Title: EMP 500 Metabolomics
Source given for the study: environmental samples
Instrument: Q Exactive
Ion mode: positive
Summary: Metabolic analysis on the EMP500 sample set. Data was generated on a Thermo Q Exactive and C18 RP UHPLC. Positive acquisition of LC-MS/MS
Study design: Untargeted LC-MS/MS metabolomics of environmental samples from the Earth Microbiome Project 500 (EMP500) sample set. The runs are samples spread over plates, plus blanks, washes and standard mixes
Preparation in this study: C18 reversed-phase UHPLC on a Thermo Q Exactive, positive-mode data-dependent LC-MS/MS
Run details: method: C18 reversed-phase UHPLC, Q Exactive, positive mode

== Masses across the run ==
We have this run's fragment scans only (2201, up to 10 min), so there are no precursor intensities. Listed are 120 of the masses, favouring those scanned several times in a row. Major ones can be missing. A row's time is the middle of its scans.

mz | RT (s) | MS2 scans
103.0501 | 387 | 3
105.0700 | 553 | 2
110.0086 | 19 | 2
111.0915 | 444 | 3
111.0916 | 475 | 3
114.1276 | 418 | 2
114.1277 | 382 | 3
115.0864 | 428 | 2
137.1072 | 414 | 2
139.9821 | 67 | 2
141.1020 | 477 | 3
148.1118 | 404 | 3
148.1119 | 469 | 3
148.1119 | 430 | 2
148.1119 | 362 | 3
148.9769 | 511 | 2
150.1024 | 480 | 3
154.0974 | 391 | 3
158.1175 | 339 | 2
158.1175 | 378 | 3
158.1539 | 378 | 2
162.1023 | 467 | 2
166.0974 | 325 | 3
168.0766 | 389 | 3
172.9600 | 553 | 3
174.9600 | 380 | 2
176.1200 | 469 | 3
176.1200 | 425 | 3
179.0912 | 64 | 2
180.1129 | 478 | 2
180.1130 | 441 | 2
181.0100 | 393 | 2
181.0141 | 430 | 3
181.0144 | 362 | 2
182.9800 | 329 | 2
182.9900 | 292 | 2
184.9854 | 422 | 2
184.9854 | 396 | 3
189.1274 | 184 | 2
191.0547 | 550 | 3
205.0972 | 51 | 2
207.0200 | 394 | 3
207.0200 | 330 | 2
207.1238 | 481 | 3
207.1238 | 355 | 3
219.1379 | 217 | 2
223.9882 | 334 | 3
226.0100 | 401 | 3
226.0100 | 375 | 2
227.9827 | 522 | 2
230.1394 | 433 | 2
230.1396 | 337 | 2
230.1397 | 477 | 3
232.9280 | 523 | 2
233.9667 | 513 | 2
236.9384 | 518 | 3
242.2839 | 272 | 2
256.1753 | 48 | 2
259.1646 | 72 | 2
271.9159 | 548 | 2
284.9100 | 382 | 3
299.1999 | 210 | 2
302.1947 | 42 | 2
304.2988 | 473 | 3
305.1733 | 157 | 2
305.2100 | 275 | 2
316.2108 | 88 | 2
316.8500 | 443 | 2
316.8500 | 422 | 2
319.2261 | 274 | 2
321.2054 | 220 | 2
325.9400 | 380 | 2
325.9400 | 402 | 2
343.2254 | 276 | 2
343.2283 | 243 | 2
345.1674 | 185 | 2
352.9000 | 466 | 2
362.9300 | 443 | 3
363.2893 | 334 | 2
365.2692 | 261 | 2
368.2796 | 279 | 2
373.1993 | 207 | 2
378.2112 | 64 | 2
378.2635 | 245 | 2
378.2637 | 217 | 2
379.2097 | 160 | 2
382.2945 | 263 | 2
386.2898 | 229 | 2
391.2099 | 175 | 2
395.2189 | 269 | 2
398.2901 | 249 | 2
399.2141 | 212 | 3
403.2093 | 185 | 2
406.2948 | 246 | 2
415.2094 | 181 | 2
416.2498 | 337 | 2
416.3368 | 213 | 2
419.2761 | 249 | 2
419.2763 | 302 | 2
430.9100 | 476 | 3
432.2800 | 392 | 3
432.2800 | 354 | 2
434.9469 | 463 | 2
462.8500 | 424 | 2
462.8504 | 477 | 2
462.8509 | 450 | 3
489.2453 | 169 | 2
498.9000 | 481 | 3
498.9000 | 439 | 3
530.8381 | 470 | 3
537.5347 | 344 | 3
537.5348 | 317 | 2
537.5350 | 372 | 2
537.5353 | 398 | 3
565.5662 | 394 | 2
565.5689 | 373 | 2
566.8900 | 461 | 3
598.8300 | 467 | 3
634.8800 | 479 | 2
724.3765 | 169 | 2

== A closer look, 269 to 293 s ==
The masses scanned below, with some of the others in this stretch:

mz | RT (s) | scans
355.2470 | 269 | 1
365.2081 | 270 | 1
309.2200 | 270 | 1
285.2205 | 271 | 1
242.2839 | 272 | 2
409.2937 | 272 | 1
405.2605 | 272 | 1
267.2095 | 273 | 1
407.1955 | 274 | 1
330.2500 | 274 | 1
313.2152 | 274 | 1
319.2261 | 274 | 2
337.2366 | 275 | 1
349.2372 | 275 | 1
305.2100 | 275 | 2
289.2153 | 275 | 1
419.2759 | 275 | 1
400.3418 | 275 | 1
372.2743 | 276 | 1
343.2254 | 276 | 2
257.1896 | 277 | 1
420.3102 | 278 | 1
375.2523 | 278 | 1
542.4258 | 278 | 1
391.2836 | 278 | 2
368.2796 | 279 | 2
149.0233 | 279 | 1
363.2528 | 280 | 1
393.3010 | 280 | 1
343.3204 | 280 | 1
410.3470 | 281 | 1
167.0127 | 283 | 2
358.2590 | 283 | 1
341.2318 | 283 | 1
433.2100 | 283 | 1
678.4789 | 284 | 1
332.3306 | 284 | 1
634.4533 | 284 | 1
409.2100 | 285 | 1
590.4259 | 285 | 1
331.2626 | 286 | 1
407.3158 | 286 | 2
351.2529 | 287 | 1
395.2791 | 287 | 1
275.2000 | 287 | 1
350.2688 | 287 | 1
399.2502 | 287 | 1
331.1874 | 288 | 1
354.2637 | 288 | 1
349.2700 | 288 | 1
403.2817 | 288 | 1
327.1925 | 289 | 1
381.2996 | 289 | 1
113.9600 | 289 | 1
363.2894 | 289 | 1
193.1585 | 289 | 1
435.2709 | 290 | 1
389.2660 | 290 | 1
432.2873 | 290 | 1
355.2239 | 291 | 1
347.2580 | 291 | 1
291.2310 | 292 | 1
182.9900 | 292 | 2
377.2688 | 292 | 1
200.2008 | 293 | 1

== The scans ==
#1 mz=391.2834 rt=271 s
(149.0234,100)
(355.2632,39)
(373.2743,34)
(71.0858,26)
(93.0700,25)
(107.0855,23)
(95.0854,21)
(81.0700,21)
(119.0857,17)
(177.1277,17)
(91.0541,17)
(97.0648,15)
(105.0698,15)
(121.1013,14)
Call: Ion formula C24H39O4+; adduct and structure open.
Assigned peaks:
m/z 373.2743 C24H37O3+ (loss of H2O)
m/z 355.2632 C24H35O2+ (loss of 2 H2O)
m/z 177.1277 C12H17O+
m/z 149.0234 C8H5O3+
m/z 121.1013 C9H13+
m/z 119.0857 C9H11+
m/z 107.0855 C8H11+
m/z 105.0698 C8H9+
m/z 97.0648 C6H9O+
m/z 95.0854 C7H11+
m/z 93.0700 C7H9+
m/z 91.0541 C7H7+
m/z 81.0700 C6H9+
m/z 71.0858 C5H11+

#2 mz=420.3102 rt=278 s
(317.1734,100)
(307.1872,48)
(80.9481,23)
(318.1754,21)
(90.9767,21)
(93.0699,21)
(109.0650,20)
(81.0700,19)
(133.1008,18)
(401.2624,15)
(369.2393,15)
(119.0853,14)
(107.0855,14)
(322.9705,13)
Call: Best ion formula, uncertain: C25H42NO4+.

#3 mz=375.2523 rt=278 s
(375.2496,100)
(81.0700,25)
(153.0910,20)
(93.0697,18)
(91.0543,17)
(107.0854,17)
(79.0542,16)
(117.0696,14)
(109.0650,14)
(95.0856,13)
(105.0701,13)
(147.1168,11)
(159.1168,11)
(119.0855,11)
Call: [M+H]+ of C23H34O4. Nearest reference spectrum Digitoxigenin, CC12CCC(O)CC1CCC1C2CCC2(C)C(C3=CC(=O)OC3)CCC12O; the fit is partial, so an isomer is as likely.
Assigned peaks:
m/z 375.2496 C23H35O4+ precursor
m/z 159.1168 C12H15+
m/z 119.0855 C9H11+
m/z 117.0696 C9H9+
m/z 107.0854 C8H11+
m/z 105.0701 C8H9+
m/z 95.0856 C7H11+
m/z 93.0697 C7H9+
m/z 91.0543 C7H7+
m/z 81.0700 C6H9+
m/z 79.0542 C6H7+

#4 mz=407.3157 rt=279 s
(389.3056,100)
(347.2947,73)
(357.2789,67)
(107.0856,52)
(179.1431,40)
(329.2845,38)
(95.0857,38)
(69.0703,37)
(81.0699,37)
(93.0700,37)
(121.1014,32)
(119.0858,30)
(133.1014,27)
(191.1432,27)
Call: Ion formula C25H43O4+; adduct and structure open.
Assigned peaks:
m/z 389.3056 C25H41O3+ (loss of H2O)
m/z 357.2789 C24H37O2+
m/z 347.2947 C23H39O2+ (loss of C2H4O2)
m/z 329.2845 C23H37O+ (loss of C2H6O3)
m/z 191.1432 C13H19O+
m/z 179.1431 C12H19O+
m/z 133.1014 C10H13+
m/z 121.1014 C9H13+
m/z 119.0858 C9H11+
m/z 107.0856 C8H11+
m/z 95.0857 C7H11+
m/z 93.0700 C7H9+
m/z 81.0699 C6H9+
m/z 69.0703 C5H9+

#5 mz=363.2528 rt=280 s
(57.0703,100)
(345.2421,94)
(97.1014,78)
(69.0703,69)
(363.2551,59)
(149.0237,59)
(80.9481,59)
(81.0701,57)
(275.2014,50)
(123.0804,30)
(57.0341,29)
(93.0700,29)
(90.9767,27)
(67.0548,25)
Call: Ion formula C22H35O4+; adduct and structure open.
Assigned peaks:
m/z 363.2551 C22H35O4+ precursor
m/z 345.2421 C22H33O3+ (loss of H2O)
m/z 275.2014 C18H27O2+ (loss of C4H8O2)
m/z 149.0237 C8H5O3+
m/z 123.0804 C8H11O+
m/z 97.1014 C7H13+
m/z 93.0700 C7H9+
m/z 81.0701 C6H9+
m/z 69.0703 C5H9+
m/z 67.0548 C5H7+
m/z 57.0703 C4H9+
m/z 57.0341 C3H5O+

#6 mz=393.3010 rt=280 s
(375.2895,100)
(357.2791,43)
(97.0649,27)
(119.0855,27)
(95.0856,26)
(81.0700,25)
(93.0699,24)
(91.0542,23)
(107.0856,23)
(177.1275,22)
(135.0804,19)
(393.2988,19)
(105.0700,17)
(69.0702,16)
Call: Ion formula C24H41O4+; adduct and structure open.
Assigned peaks:
m/z 393.2988 C24H41O4+ precursor
m/z 375.2895 C24H39O3+ (loss of H2O)
m/z 357.2791 C24H37O2+ (loss of 2 H2O)
m/z 177.1275 C12H17O+
m/z 135.0804 C9H11O+
m/z 119.0855 C9H11+
m/z 107.0856 C8H11+
m/z 105.0700 C8H9+
m/z 97.0649 C6H9O+
m/z 95.0856 C7H11+
m/z 93.0699 C7H9+
m/z 91.0542 C7H7+
m/z 81.0700 C6H9+
m/z 69.0702 C5H9+

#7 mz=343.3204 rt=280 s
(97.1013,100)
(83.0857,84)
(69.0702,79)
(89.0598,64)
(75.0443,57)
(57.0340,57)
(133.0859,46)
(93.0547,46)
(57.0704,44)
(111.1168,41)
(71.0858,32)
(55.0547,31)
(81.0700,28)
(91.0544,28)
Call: Probably MG O-18:1, C21H42O3, as [M+H]+.
Assigned peaks:
m/z 111.1168 C8H15+
m/z 97.1013 C7H13+
m/z 93.0547 C3H9O3+
m/z 91.0544 C7H7+
m/z 83.0857 C6H11+
m/z 81.0700 C6H9+
m/z 75.0443 C3H7O2+
m/z 71.0858 C5H11+
m/z 69.0702 C5H9+
m/z 57.0704 C4H9+
m/z 57.0340 C3H5O+
m/z 55.0547 C4H7+

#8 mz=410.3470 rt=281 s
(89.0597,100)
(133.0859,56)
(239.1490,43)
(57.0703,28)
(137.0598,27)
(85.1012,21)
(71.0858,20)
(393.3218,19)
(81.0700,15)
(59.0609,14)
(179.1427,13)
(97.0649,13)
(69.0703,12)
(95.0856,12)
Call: Likely formula C21H44O6 ([M+NH4]+, ion C21H48NO6+).
Candidates for C21H44O6 [M+NH4]+, with the chance of each:
2-[2-[2-[2-(2-undecoxyethoxy)ethoxy]ethoxy]ethoxy]ethanol, CCCCCCCCCCCOCCOCCOCCOCCOCCO 0.22
CCCCCCCCCC(C)OCCOCCOCCOCCOCCO 0.13
other 0.65
Assigned peaks:
m/z 393.3218 C21H45O6+ (loss of NH3)
m/z 239.1490 C10H23O6+
m/z 179.1427 C12H19O+
m/z 137.0598 C8H9O2+
m/z 97.0649 C6H9O+
m/z 95.0856 C7H11+
m/z 85.1012 C6H13+
m/z 81.0700 C6H9+
m/z 71.0858 C5H11+
m/z 69.0703 C5H9+
m/z 57.0703 C4H9+

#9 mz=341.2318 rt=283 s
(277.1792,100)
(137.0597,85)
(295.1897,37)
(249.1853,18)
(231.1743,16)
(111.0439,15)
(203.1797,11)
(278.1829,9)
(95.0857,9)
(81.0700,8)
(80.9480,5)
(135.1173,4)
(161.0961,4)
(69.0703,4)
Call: Likely formula C19H32O5 ([M+H]+, ion C19H33O5+).
Candidates for C19H32O5 [M+H]+, with the chance of each:
COC(=O)CCCCCCCCCCC1(OC)OC(=O)C(C)=C1C 0.26
CCOC(=O)CCCCCCCCCCC1(O)OC(=O)C(C)=C1C (in silico) 0.03
other 0.71
Assigned peaks:
m/z 295.1897 C17H27O4+ (loss of C2H6O)
m/z 277.1792 C17H25O3+
m/z 249.1853 C16H25O2+ (loss of C3H8O3)
m/z 231.1743 C16H23O+
m/z 203.1797 C15H23+
m/z 161.0961 C11H13O+
m/z 137.0597 C8H9O2+
m/z 135.1173 C10H15+
m/z 111.0439 C6H7O2+
m/z 95.0857 C7H11+
m/z 81.0700 C6H9+
m/z 69.0703 C5H9+

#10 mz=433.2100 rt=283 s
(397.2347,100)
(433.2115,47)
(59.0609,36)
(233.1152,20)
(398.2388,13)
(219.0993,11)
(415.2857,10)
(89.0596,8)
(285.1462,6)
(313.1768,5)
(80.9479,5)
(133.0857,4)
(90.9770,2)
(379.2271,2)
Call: Mass differences fit HCl to 397.2347. Fragments with one fitting formula: 89.0596 C4H9O2+, 59.0609 C2H7N2+. No formula scored well. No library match.

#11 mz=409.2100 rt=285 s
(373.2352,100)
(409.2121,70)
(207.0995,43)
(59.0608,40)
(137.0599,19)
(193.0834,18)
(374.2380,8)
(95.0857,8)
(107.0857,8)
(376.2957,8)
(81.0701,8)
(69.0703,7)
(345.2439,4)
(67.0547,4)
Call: Likely formula C21H35ClO4 ([M+Na]+, ion C21H35ClNaO4+).
Candidates for C21H35ClO4 [M+Na]+, with the chance of each:
O=C(O)CCCCCCC1C(Cl)CC(O)C1C=CC(O)C1CCCCC1 0.06
CCCCC(C)C(O)C=CC1C(O)CC(Cl)C1CCCCC=CC(=O)O 0.05
COC(=O)C1C(C)(O)CCC2C(C)(CCC=C(C)C)C(Cl)CC(O)C12C (in silico) 0.05
CCCCCC(C)(O)C=CC1C(O)CC(Cl)C1CC=CCCCC(=O)O 0.04
other 0.80
Assigned peaks:
m/z 409.2121 C21H35ClNaO4+ precursor
m/z 373.2352 C21H34NaO4+ (loss of HCl)
m/z 207.0995 C10H16NaO3+
m/z 193.0834 C9H14NaO3+
m/z 137.0599 C8H9O2+
m/z 107.0857 C8H11+
m/z 95.0857 C7H11+
m/z 81.0701 C6H9+
m/z 69.0703 C5H9+
m/z 67.0547 C5H7+

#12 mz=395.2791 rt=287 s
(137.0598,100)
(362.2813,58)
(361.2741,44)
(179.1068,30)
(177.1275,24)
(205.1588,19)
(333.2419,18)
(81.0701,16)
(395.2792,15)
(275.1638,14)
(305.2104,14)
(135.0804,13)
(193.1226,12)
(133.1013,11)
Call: Best ion formula, uncertain: C23H39O5+.
Candidates for C23H38O5 [M+H]+, with the chance of each:
Gemeprost, CCCCC(C)(C)C(O)C=CC1C(O)CC(=O)C1CCCCC=CC(=O)OC 0.47
other 0.53
Assigned peaks:
m/z 395.2792 C23H39O5+ precursor
m/z 333.2419 C21H33O3+ (loss of C2H6O2)
m/z 305.2104 C19H29O3+ (loss of C4H10O2)
m/z 205.1588 C14H21O+
m/z 193.1226 C12H17O2+
m/z 179.1068 C11H15O2+
m/z 177.1275 C12H17O+
m/z 137.0598 C8H9O2+
m/z 135.0804 C9H11O+
m/z 133.1013 C10H13+
m/z 81.0701 C6H9+

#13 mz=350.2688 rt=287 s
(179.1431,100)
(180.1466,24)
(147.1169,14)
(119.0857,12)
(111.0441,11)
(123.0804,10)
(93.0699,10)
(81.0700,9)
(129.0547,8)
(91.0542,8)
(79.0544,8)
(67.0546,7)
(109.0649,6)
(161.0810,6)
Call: Ion formula C21H36NO3+; adduct and structure open.
Assigned peaks:
m/z 179.1431 C12H19O+
m/z 147.1169 C11H15+
m/z 129.0547 C6H9O3+
m/z 123.0804 C8H11O+
m/z 119.0857 C9H11+
m/z 111.0441 C6H7O2+
m/z 109.0649 C7H9O+
m/z 93.0699 C7H9+
m/z 91.0542 C7H7+
m/z 81.0700 C6H9+
m/z 79.0544 C6H7+
m/z 67.0546 C5H7+

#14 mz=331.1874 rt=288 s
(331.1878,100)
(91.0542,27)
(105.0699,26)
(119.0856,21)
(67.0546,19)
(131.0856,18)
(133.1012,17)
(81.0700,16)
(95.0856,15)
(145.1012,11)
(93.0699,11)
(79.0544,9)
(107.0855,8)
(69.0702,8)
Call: Likely formula C18H28O4 ([M+Na]+, ion C18H28NaO4+).
Assigned peaks:
m/z 331.1878 C18H28NaO4+ precursor
m/z 145.1012 C11H13+
m/z 133.1012 C10H13+
m/z 131.0856 C10H11+
m/z 119.0856 C9H11+
m/z 107.0855 C8H11+
m/z 105.0699 C8H9+
m/z 95.0856 C7H11+
m/z 93.0699 C7H9+
m/z 91.0542 C7H7+
m/z 81.0700 C6H9+
m/z 79.0544 C6H7+
m/z 69.0702 C5H9+
m/z 67.0546 C5H7+

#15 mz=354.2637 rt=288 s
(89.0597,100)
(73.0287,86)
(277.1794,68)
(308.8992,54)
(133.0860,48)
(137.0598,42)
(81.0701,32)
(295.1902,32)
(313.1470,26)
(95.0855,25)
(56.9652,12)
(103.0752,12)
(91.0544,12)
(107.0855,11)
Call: Likely formula C20H32O4 ([M+NH4]+, ion C20H36NO4+).
Assigned peaks:
m/z 295.1902 C17H27O4+ (loss of C3H9N)
m/z 277.1794 C17H25O3+
m/z 137.0598 C8H9O2+
m/z 107.0855 C8H11+
m/z 103.0752 C5H11O2+
m/z 95.0855 C7H11+
m/z 91.0544 C7H7+
m/z 81.0701 C6H9+
m/z 73.0287 C3H5O2+

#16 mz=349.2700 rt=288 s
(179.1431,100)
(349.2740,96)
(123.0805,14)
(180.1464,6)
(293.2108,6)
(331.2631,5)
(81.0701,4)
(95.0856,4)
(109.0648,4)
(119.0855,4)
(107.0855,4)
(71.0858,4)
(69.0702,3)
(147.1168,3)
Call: Fragments with one fitting formula: 123.0805 C8H11O+. Ranked ion formulas (unconfirmed): C17H37N2O5+, score 0.11. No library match.

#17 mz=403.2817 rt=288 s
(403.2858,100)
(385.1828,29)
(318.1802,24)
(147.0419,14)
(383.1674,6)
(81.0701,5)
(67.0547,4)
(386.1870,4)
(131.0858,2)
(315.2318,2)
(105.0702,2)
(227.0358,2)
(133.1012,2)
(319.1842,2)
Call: Fragments with one fitting formula: 133.1012 C10H13+, 131.0858 C10H11+, 105.0702 C8H9+, 81.0701 C6H9+, 67.0547 C5H7+. No formula scored well. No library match.

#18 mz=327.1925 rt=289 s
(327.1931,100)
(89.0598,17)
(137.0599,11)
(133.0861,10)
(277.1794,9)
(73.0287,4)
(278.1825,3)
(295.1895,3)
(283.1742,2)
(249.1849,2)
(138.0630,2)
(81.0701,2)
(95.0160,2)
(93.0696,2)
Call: Best ion formula, uncertain: C19H28NaO3+.
Candidates for C19H28O3 [M+Na]+, with the chance of each:
1-(4-hydroxy-3-methoxyphenyl)dodec-5-en-3-one, CCCCCCC=CCC(=O)CCc1ccc(O)c(OC)c1 (in silico) 0.13
other 0.87
Assigned peaks:
m/z 327.1931 C19H28NaO3+ precursor
m/z 277.1794 C17H25O3+ (loss of C2H3Na)
m/z 249.1849 C16H25O2+ (loss of C3H3NaO)
m/z 137.0599 C8H9O2+
m/z 93.0696 C7H9+
m/z 81.0701 C6H9+
m/z 73.0287 C3H5O2+

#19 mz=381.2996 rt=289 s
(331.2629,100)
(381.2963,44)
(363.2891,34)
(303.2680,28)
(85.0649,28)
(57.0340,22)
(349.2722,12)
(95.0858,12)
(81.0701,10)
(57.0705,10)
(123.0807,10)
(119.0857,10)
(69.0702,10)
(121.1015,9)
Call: Ion formula C23H41O4+; adduct and structure open.
Assigned peaks:
m/z 381.2963 C23H41O4+ precursor
m/z 363.2891 C23H39O3+ (loss of H2O)
m/z 349.2722 C22H37O3+ (loss of CH4O)
m/z 331.2629 C22H35O2+
m/z 303.2680 C21H35O+ (loss of C2H6O3)
m/z 123.0807 C8H11O+
m/z 121.1015 C9H13+
m/z 119.0857 C9H11+
m/z 95.0858 C7H11+
m/z 85.0649 C5H9O+
m/z 81.0701 C6H9+
m/z 69.0702 C5H9+
m/z 57.0705 C4H9+
m/z 57.0340 C3H5O+

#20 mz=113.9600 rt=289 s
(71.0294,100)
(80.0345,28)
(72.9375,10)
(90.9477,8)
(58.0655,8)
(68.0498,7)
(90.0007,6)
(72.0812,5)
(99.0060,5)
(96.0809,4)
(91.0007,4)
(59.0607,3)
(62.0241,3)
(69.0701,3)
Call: No formula scored well. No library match.

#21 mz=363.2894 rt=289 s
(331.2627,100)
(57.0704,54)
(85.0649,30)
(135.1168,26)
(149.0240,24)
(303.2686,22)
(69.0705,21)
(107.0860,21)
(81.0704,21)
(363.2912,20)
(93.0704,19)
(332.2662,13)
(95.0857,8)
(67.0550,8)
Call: Best ion formula, uncertain: C23H39O3+.
Assigned peaks:
m/z 363.2912 C23H39O3+ precursor
m/z 331.2627 C22H35O2+ (loss of CH4O)
m/z 303.2686 C21H35O+ (loss of C2H4O2)
m/z 135.1168 C10H15+
m/z 107.0860 C8H11+
m/z 95.0857 C7H11+
m/z 93.0704 C7H9+
m/z 85.0649 C5H9O+
m/z 81.0704 C6H9+
m/z 69.0705 C5H9+
m/z 67.0550 C5H7+
m/z 57.0704 C4H9+

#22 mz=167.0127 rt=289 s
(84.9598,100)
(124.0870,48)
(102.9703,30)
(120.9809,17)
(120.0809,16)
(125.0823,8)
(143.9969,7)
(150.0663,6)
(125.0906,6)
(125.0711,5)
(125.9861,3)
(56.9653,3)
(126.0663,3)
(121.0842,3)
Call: Reads as inorganic or metal-containing ion.

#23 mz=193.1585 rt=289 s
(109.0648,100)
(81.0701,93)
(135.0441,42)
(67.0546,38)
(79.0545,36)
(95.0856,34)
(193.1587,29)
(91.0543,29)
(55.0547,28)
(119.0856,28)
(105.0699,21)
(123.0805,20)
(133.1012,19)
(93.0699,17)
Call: Ion formula C13H21O+; adduct and structure open.
Assigned peaks:
m/z 193.1587 C13H21O+ precursor
m/z 133.1012 C10H13+ (loss of C3H8O)
m/z 123.0805 C8H11O+ (loss of C5H10)
m/z 119.0856 C9H11+ (loss of C4H10O)
m/z 109.0648 C7H9O+ (loss of C6H12)
m/z 105.0699 C8H9+ (loss of C5H12O)
m/z 95.0856 C7H11+ (loss of C6H10O)
m/z 93.0699 C7H9+
m/z 91.0543 C7H7+
m/z 81.0701 C6H9+
m/z 79.0545 C6H7+
m/z 67.0546 C5H7+
m/z 55.0547 C4H7+

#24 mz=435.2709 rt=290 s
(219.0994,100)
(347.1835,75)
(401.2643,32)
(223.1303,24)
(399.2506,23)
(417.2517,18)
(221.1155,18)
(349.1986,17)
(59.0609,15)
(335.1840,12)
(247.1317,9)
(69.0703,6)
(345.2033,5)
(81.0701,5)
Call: Best ion formula, uncertain: C23H40NaO6+.
Assigned peaks:
m/z 349.1986 C18H30NaO5+ (loss of C5H10O)
m/z 347.1835 C18H28NaO5+ (loss of C5H12O)
m/z 345.2033 C19H30NaO4+ (loss of C4H10O2)
m/z 335.1840 C17H28NaO5+
m/z 247.1317 C13H20NaO3+
m/z 223.1303 C11H20NaO3+
m/z 221.1155 C11H18NaO3+
m/z 219.0994 C11H16NaO3+
m/z 81.0701 C6H9+
m/z 69.0703 C5H9+

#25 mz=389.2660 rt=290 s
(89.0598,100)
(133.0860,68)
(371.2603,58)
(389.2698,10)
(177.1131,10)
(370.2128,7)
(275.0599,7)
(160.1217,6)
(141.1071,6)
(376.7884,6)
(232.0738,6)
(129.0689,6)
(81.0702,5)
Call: Likely formula C22H38O4 ([M+Na]+, ion C22H38NaO4+). A better scan would help confirm this.
Candidates for C22H38O4 [M+Na]+, with the chance of each:
C=CC(O)(CC=CC1C(O)CC(=O)C1CCCCCCCO)CCCC 0.20
CCCCCC(O)C=CC1C(CCCCCCC(=O)O)=C(CC)CC1O 0.06
7-[2-(3-hydroxydec-1-enyl)-5-oxocyclopentyl]heptanoic acid, CCCCCCCC(O)C=CC1CCC(=O)C1CCCCCCC(=O)O 0.05
CCCCC(C)(O)CC=CC1C(O)CC(=O)C1CCCCCCC(C)=O 0.04
CCC1CC(C)(C(O)C=CC2C(O)CC(=O)C2CCCCCCCO)C1 0.03
other 0.62
Assigned peaks:
m/z 389.2698 C22H38NaO4+ precursor
m/z 129.0689 C10H9+
m/z 81.0702 C6H9+

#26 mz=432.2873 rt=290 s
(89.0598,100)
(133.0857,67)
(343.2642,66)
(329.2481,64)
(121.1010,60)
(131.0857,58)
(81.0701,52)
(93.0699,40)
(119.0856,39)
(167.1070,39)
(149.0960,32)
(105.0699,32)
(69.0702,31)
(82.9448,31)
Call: Fragments with one fitting formula: 131.0857 C10H11+, 121.1010 C9H13+, 119.0856 C9H11+, 105.0699 C8H9+, 93.0699 C7H9+, 89.0598 C4H9O2+, 81.0701 C6H9+, 69.0702 C5H9+. Commonly read as 89.0598 (polyethylene glycol unit), though other structures fit. Ranked ion formulas (unconfirmed): C22H43NO5P+, score 0.15. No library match.

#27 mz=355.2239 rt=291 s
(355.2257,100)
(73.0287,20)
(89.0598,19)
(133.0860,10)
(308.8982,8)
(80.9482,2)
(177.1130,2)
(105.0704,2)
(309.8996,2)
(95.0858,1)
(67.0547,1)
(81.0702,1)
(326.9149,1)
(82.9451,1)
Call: Best ion formula, uncertain: C21H32NaO3+. A better scan would help confirm this.
Candidates for C21H32O3 [M+Na]+, with the chance of each:
17alpha-hydroxypregnenolone, CC(=O)C1(O)CCC2C3CC=C4CC(O)CCC4(C)C3CCC21C 0.18
Alfaxalone, CC(=O)C1CCC2C3CCC4CC(O)CCC4(C)C3C(=O)CC12C 0.05
21-Hydroxypregnenolone, CC12CCC(O)CC1=CCC1C2CCC2(C)C(C(=O)CO)CCC12 0.03
other 0.74
Assigned peaks:
m/z 355.2257 C21H32NaO3+ precursor
m/z 105.0704 C8H9+
m/z 95.0858 C7H11+
m/z 81.0702 C6H9+
m/z 73.0287 C3H5O2+
m/z 67.0547 C5H7+

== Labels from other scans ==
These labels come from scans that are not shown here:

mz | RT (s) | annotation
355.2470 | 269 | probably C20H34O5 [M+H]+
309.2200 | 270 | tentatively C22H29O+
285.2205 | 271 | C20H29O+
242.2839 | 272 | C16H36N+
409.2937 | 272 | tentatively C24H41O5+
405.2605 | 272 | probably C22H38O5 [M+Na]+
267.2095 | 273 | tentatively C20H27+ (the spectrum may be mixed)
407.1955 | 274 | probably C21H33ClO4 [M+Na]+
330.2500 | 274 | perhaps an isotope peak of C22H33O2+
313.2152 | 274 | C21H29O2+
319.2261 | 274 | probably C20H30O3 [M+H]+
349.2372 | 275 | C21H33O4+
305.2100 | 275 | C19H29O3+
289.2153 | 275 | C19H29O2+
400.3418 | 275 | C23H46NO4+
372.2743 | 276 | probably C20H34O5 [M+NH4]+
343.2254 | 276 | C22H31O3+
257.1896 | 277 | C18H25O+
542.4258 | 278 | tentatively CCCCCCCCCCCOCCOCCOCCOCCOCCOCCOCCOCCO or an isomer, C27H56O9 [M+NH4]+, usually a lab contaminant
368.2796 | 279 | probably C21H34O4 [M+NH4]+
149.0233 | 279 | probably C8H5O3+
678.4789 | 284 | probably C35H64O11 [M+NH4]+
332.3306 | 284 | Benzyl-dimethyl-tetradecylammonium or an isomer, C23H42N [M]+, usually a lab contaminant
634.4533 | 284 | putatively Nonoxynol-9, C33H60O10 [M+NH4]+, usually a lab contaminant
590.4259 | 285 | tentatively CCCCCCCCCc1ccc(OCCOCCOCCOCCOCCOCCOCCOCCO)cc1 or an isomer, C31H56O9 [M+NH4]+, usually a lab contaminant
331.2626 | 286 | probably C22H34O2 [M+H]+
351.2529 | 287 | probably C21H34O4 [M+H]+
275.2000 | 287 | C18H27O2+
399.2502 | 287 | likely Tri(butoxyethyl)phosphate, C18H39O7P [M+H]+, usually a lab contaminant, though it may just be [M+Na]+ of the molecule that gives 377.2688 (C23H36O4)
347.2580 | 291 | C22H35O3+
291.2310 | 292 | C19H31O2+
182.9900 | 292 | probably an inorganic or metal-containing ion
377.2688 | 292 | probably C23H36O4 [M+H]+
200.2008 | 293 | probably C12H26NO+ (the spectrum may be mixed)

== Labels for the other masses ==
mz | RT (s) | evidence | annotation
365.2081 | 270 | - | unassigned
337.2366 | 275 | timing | probably [M+H-H2O]+ of the molecule that gives 372.2743 (C20H34O5)
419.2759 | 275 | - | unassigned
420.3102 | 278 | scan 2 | tentatively C25H42NO4+
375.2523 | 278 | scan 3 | tentatively Digitoxigenin or an isomer, C23H34O4 [M+H]+
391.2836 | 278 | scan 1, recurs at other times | C24H39O4+ (perhaps background, or a peak's tail)
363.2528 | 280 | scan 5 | C22H35O4+
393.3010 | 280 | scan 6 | C24H41O4+
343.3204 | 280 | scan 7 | likely MG O-18:1, C21H42O3 [M+H]+
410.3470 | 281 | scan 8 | probably C21H44O6 [M+NH4]+
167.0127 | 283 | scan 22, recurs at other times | probably an inorganic or metal-containing ion (perhaps background, or a peak's tail)
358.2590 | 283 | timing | probably [M+NH4]+ of the molecule that gives 341.2318 (C19H32O5)
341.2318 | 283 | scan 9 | probably C19H32O5 [M+H]+
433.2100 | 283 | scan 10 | unassigned
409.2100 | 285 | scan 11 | probably C21H35ClO4 [M+Na]+
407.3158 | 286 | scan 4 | C25H43O4+
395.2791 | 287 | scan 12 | tentatively C23H39O5+
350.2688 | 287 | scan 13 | C21H36NO3+
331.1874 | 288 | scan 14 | probably C18H28O4 [M+Na]+
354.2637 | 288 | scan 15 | probably C20H32O4 [M+NH4]+
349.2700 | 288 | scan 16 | unassigned
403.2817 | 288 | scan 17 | unassigned
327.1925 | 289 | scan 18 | tentatively C19H28NaO3+
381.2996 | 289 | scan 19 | C23H41O4+
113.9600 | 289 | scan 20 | unassigned
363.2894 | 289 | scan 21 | tentatively C23H39O3+
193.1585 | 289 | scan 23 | C13H21O+
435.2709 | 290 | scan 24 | tentatively C23H40NaO6+
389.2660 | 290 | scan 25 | probably C22H38O4 [M+Na]+
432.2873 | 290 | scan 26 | unassigned
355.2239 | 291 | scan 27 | tentatively C21H32NaO3+

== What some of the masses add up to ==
- At 276 s, 2 masses probably come from one molecule, C20H34O5: 372.2743 [M+NH4]+ and 337.2366 [M+H-H2O]+.
- At 283 s, 2 masses probably come from one molecule, C19H32O5: 341.2318 [M+H]+ and 358.2590 [M+NH4]+.